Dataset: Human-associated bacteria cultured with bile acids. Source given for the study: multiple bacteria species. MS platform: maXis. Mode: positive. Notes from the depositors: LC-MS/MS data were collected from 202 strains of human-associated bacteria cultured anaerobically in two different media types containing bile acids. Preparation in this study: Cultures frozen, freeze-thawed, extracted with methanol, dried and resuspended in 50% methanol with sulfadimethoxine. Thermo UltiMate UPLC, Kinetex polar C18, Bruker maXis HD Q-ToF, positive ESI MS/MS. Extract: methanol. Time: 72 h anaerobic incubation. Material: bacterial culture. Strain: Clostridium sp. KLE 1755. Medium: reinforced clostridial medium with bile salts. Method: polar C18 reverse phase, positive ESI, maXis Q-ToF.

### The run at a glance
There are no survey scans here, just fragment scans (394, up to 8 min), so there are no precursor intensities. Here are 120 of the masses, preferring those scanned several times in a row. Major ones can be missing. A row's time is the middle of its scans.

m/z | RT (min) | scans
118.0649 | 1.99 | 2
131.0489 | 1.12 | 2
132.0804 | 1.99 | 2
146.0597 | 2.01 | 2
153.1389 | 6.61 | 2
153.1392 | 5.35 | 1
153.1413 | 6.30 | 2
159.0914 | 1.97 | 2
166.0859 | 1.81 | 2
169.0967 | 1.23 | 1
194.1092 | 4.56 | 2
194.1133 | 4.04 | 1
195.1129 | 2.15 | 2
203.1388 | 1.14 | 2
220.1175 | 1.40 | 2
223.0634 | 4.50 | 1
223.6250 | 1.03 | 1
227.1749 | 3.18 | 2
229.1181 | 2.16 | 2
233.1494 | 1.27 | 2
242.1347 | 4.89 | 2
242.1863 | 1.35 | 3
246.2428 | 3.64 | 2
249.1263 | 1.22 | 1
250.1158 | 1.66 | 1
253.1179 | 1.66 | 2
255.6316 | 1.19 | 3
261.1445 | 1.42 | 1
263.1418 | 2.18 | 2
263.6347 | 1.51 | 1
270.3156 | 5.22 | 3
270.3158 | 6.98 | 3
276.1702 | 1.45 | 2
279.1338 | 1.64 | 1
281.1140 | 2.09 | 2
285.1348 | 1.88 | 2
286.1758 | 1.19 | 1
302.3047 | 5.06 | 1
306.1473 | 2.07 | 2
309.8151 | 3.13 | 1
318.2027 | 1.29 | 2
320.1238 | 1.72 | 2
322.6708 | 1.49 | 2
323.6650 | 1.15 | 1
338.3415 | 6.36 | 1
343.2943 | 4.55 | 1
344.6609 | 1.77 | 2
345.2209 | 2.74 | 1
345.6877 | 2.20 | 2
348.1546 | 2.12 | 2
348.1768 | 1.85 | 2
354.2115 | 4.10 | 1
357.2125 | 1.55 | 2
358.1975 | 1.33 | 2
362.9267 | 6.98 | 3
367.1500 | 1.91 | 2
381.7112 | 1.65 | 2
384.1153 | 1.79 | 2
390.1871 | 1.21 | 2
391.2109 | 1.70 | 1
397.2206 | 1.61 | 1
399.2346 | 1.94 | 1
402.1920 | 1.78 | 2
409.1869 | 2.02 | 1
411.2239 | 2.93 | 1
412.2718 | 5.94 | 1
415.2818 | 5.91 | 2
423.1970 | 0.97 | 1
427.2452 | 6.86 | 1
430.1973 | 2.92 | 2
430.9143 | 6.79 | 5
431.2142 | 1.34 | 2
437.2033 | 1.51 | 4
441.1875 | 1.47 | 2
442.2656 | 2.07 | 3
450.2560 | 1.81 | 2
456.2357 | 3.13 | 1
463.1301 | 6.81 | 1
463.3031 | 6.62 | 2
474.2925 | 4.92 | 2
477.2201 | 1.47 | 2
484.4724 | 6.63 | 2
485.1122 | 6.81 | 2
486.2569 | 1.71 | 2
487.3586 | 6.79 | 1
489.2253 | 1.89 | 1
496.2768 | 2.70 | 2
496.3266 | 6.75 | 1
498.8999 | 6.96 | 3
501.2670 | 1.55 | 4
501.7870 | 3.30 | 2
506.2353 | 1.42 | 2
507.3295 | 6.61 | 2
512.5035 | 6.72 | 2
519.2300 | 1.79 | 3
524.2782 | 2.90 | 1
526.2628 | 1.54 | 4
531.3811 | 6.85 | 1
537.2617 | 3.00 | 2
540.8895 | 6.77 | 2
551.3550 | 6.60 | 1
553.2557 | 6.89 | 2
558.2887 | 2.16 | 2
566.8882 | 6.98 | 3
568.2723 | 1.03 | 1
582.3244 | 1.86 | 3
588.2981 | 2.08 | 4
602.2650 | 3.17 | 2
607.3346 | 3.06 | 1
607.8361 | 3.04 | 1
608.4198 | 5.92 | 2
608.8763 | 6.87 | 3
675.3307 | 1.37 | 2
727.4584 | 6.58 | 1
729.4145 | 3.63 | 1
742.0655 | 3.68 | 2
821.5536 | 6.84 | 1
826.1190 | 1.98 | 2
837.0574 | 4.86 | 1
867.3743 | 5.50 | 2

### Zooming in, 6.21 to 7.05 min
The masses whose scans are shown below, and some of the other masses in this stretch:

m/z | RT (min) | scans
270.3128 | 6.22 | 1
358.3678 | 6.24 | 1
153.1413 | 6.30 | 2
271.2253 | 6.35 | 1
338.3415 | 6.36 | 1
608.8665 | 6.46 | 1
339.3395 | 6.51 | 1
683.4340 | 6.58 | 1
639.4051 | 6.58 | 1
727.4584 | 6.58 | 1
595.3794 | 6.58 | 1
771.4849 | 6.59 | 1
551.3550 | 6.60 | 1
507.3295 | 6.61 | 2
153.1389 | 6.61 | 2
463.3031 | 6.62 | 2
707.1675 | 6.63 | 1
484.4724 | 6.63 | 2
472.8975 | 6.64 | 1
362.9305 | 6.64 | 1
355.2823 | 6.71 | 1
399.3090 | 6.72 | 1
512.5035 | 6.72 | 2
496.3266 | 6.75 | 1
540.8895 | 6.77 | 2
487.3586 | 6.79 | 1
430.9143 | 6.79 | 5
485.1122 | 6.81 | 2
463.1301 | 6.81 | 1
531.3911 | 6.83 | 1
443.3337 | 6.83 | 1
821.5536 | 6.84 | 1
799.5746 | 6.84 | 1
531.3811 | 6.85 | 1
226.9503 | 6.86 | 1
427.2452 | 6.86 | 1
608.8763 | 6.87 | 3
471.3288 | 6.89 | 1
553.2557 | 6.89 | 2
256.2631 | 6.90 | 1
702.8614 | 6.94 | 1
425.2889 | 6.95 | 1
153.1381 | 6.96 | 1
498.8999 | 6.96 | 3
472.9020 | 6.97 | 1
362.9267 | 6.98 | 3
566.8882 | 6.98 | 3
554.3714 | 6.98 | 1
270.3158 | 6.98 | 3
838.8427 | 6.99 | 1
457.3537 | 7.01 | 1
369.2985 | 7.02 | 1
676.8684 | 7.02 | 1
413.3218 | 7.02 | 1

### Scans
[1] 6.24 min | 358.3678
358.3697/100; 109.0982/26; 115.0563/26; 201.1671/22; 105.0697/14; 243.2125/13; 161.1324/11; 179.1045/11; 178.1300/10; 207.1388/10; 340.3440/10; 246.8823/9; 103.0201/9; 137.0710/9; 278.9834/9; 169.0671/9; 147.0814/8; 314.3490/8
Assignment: Small ions: 105.0697 C8H9+.

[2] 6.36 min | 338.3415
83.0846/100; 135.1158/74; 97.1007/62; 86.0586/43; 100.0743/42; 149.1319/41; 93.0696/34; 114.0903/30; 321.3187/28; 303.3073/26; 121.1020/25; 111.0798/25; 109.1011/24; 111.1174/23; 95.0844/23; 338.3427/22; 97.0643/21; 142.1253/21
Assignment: C22H44NO+; most likely C22H43NO as [M+H]+. No structure assigned. Estimated probability 0.93. Class: Fatty Acyls.
Assigned peaks: 83.0846 C6H11+ | 93.0696 C7H9+ | 95.0844 C7H11+ | 97.0643 C6H9O+ | 97.1007 C7H13+ | 109.1011 C8H13+ | 111.0798 C7H11O+ | 111.1174 C8H15+ | 114.0903 C6H12NO+ | 135.1158 C10H15+ | 149.1319 C11H17+ | 338.3427 C22H44NO+ precursor

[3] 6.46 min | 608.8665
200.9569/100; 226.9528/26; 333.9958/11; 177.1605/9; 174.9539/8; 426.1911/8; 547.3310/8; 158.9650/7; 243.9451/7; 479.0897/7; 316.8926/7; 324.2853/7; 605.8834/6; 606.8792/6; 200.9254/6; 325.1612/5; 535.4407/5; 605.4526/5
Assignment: Likely inorganic or metal-containing ion. This scan alone may not settle the call. Estimated probability 0.78.

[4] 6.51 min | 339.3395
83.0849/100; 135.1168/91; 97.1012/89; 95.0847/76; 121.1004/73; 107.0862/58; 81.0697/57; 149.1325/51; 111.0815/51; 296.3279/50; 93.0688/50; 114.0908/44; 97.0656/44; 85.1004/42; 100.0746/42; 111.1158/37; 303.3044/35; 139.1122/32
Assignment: Best ion formula, uncertain: C21H43N2O+. This scan alone may not settle the call. Estimated probability 0.77.
Assigned peaks: 81.0697 C6H9+ | 83.0849 C6H11+ | 85.1004 C6H13+ | 93.0688 C7H9+ | 95.0847 C7H11+ | 97.1012 C7H13+ | 100.0746 C5H10NO+ | 107.0862 C8H11+ | 111.1158 C8H15+ | 114.0908 C6H12NO+ | 121.1004 C9H13+ | 135.1168 C10H15+ | 139.1122 C9H15O+ | 149.1325 C11H17+

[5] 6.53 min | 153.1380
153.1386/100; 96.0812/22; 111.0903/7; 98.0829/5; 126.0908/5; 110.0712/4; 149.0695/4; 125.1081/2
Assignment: Composition C9H17N2+; not identified further.

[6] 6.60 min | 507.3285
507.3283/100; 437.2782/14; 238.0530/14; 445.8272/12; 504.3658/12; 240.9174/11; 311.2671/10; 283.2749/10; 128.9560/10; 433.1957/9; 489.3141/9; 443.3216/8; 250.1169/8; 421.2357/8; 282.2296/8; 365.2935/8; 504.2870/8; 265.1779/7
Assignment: Best ion formula, uncertain: C29H47O7+. This scan alone may not settle the call.

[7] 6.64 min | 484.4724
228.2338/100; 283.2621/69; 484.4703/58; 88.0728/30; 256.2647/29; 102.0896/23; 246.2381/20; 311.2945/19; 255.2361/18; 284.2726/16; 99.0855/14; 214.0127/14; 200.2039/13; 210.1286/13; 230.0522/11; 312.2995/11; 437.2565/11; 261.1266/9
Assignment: Best ion formula, uncertain: C30H62NO3+.

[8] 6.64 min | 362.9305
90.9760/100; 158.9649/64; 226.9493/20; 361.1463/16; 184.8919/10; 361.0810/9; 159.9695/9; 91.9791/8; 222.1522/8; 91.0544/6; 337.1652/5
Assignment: Likely inorganic or metal-containing ion. Estimated probability 0.80.

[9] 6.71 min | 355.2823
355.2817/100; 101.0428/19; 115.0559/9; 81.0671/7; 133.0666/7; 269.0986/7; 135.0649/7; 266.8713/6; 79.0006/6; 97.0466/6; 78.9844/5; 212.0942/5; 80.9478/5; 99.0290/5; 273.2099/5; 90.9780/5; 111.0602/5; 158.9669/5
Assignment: Best ion formula, uncertain: C21H39O4+. This scan alone may not settle the call.

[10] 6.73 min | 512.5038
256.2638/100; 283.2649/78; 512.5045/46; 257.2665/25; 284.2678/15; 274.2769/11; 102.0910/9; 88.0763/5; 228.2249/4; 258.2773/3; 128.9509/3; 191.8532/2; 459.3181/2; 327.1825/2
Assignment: Composition C32H66NO3+; not identified further. This scan alone may not settle the call.

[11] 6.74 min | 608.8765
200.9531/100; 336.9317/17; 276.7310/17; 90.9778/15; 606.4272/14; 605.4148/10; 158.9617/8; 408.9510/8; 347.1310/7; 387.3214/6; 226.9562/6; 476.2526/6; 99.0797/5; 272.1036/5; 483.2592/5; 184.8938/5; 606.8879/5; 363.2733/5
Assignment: Likely inorganic or metal-containing ion. This scan alone may not settle the call. Estimated probability 0.78.

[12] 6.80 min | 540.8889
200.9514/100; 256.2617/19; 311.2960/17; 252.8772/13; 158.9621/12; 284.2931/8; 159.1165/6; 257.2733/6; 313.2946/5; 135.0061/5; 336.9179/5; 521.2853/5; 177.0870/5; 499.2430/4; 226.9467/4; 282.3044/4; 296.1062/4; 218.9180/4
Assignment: Likely inorganic or metal-containing ion. This scan alone may not settle the call. Estimated probability 0.73.

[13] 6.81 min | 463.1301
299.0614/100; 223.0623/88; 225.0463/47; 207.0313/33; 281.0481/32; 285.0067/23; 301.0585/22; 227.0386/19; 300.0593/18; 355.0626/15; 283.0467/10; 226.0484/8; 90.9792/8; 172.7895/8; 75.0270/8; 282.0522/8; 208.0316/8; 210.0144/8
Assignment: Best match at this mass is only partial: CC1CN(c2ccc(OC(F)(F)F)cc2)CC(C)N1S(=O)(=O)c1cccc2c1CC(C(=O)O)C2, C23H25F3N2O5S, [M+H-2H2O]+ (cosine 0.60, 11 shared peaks).

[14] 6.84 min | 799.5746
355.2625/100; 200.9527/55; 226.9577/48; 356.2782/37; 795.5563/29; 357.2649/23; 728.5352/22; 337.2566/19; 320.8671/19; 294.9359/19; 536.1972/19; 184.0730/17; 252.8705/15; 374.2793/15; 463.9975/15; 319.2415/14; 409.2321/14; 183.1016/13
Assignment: Best ion formula, uncertain: C48H79O9+. This scan alone may not settle the call. Much of the strong signal is not assigned to this ion.

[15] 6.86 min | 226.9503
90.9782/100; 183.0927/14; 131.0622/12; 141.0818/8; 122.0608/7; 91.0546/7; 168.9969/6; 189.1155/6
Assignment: Likely salt cluster ion. This scan alone may not settle the call. Estimated probability 0.94.

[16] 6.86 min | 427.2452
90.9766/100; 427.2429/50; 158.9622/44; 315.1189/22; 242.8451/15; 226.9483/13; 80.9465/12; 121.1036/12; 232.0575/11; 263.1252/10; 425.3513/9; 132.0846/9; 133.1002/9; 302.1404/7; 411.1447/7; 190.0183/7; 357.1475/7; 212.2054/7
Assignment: Best ion formula, uncertain: C24H36NaO5+. This scan alone may not settle the call. Much of the strong signal is not assigned to this ion.

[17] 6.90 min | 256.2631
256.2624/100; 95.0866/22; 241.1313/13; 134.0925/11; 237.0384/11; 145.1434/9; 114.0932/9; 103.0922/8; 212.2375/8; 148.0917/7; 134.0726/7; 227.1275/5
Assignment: Best ion formula, uncertain: C16H34NO+.

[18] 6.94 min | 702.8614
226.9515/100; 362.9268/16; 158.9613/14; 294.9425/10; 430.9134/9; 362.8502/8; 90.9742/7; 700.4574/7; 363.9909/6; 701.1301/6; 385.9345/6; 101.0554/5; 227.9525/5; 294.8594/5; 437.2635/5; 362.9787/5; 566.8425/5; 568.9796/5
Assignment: Likely salt cluster ion. This scan alone may not settle the call. Estimated probability 0.75.

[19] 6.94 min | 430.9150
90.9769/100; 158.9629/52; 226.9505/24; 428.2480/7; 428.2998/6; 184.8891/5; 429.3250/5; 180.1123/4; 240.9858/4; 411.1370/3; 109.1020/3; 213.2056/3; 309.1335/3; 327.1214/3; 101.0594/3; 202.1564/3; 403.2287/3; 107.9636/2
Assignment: Likely salt cluster ion. Estimated probability 0.84.

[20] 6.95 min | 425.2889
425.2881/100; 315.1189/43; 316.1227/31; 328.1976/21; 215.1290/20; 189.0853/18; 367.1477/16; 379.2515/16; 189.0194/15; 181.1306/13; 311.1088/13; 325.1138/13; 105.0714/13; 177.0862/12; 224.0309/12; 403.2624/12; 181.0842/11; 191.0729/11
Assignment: Best ion formula, uncertain: C22H42NaO6+. This scan alone may not settle the call. Much of the strong signal is not assigned to this ion.

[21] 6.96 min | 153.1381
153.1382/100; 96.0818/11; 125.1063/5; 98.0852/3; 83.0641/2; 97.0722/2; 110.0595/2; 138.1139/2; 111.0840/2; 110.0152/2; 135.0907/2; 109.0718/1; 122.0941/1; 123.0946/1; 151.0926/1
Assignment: Composition C9H17N2+; not identified further. This scan alone may not settle the call.

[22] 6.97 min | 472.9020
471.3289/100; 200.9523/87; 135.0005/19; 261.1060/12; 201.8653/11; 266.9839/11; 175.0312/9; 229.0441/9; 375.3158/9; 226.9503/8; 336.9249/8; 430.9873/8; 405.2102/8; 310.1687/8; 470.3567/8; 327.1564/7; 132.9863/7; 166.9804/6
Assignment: Likely inorganic or metal-containing ion. This scan alone may not settle the call. Estimated probability 0.78.

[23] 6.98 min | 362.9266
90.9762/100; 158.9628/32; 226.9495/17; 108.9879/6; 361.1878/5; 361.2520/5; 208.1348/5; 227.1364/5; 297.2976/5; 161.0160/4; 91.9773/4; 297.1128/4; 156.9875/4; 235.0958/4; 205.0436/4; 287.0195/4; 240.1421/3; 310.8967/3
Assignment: Likely salt cluster ion. Estimated probability 0.80.

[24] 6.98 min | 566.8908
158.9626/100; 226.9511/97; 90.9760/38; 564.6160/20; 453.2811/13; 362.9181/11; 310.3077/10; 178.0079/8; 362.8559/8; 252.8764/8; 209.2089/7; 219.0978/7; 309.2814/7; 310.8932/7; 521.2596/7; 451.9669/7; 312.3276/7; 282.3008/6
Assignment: Likely salt cluster ion. Estimated probability 0.80.

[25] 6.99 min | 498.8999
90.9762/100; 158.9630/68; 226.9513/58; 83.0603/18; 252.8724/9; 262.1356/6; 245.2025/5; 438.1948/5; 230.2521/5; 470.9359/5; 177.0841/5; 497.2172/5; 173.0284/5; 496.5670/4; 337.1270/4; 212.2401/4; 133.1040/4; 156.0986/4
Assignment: Likely salt cluster ion. Estimated probability 0.96.

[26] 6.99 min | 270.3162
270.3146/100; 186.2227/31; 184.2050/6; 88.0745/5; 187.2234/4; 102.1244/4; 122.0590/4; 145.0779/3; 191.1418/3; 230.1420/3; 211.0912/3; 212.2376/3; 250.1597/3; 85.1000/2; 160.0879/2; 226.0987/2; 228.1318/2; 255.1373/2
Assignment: Best ion formula, uncertain: C18H40N+.

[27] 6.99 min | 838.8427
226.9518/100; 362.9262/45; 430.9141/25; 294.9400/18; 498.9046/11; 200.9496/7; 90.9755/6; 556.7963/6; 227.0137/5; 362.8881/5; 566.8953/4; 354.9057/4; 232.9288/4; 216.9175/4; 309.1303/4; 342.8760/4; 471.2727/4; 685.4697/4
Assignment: Likely salt cluster ion. Estimated probability 0.71.

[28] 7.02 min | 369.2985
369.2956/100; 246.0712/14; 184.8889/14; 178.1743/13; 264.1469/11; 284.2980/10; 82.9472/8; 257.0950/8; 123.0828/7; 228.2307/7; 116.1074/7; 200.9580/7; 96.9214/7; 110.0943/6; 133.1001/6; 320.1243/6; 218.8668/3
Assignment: Small ions: 133.1001 C10H13+, 116.1074 C6H14NO+.

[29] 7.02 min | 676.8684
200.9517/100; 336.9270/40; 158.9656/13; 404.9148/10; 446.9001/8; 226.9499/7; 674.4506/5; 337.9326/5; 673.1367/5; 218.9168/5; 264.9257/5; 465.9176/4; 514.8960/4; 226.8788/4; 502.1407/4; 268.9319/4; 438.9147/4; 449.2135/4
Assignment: Likely inorganic or metal-containing ion. Estimated probability 0.80.

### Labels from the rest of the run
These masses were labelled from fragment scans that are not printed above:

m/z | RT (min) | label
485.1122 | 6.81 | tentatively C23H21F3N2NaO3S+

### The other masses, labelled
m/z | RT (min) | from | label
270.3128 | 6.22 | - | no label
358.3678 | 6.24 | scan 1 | no label
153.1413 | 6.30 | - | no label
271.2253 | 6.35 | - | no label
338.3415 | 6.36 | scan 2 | probably C22H43NO [M+H]+
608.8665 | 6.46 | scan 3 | probably an inorganic or metal-containing ion
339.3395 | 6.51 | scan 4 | tentatively C21H43N2O+
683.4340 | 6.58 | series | probably an ethoxylated polymer, one of a series 44.026 Da apart in neutral mass
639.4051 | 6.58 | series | probably an ethoxylated polymer, one of a series 44.026 Da apart in neutral mass
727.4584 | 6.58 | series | probably an ethoxylated polymer, one of a series 44.026 Da apart in neutral mass
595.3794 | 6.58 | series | probably an ethoxylated polymer, one of a series 44.026 Da apart in neutral mass
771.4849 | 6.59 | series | probably an ethoxylated polymer, one of a series 44.026 Da apart in neutral mass
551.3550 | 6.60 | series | probably an ethoxylated polymer, one of a series 44.026 Da apart in neutral mass
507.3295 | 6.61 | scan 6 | tentatively C29H47O7+, in a PEG-type series, so probably a contaminant
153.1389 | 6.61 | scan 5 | probably C9H17N2+
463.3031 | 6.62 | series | probably an ethoxylated polymer, one of a series 44.026 Da apart in neutral mass
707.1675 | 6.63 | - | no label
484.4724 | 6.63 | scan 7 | tentatively C30H62NO3+
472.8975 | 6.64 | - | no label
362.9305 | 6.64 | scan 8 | probably an inorganic or metal-containing ion
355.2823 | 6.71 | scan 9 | tentatively C21H39O4+, in a PEG-type series, so probably a contaminant
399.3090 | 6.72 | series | probably an ethoxylated polymer, one of a series 44.026 Da apart in neutral mass
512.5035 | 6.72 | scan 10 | probably C32H66NO3+
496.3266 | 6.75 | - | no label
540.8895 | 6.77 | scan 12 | probably an inorganic or metal-containing ion
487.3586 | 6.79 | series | probably an ethoxylated polymer, one of a series 44.026 Da apart in neutral mass
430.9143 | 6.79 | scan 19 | probably a salt cluster ion
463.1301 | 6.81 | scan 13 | no label
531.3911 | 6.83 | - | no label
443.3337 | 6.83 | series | probably an ethoxylated polymer, one of a series 44.026 Da apart in neutral mass
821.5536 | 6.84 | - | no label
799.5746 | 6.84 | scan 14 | tentatively C48H79O9+ (the spectrum may be mixed)
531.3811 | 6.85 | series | probably an ethoxylated polymer, one of a series 44.026 Da apart in neutral mass
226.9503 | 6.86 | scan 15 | probably a salt cluster ion
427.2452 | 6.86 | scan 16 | tentatively C24H36NaO5+ (the spectrum may be mixed)
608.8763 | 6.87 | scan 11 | probably an inorganic or metal-containing ion
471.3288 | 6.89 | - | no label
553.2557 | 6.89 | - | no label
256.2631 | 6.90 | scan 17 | tentatively C16H34NO+
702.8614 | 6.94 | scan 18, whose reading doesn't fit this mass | no label
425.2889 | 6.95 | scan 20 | tentatively C22H42NaO6+ (the spectrum may be mixed)
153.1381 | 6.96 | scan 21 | probably C9H17N2+
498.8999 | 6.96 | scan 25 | probably a salt cluster ion
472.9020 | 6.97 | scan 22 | probably an inorganic or metal-containing ion
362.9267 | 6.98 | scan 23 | probably a salt cluster ion
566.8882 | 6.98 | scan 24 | probably a salt cluster ion
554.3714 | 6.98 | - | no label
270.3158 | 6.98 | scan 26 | tentatively C18H40N+
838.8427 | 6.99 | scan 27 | probably a salt cluster ion
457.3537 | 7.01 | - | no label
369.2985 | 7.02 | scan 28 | no label
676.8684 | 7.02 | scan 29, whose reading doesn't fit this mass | no label
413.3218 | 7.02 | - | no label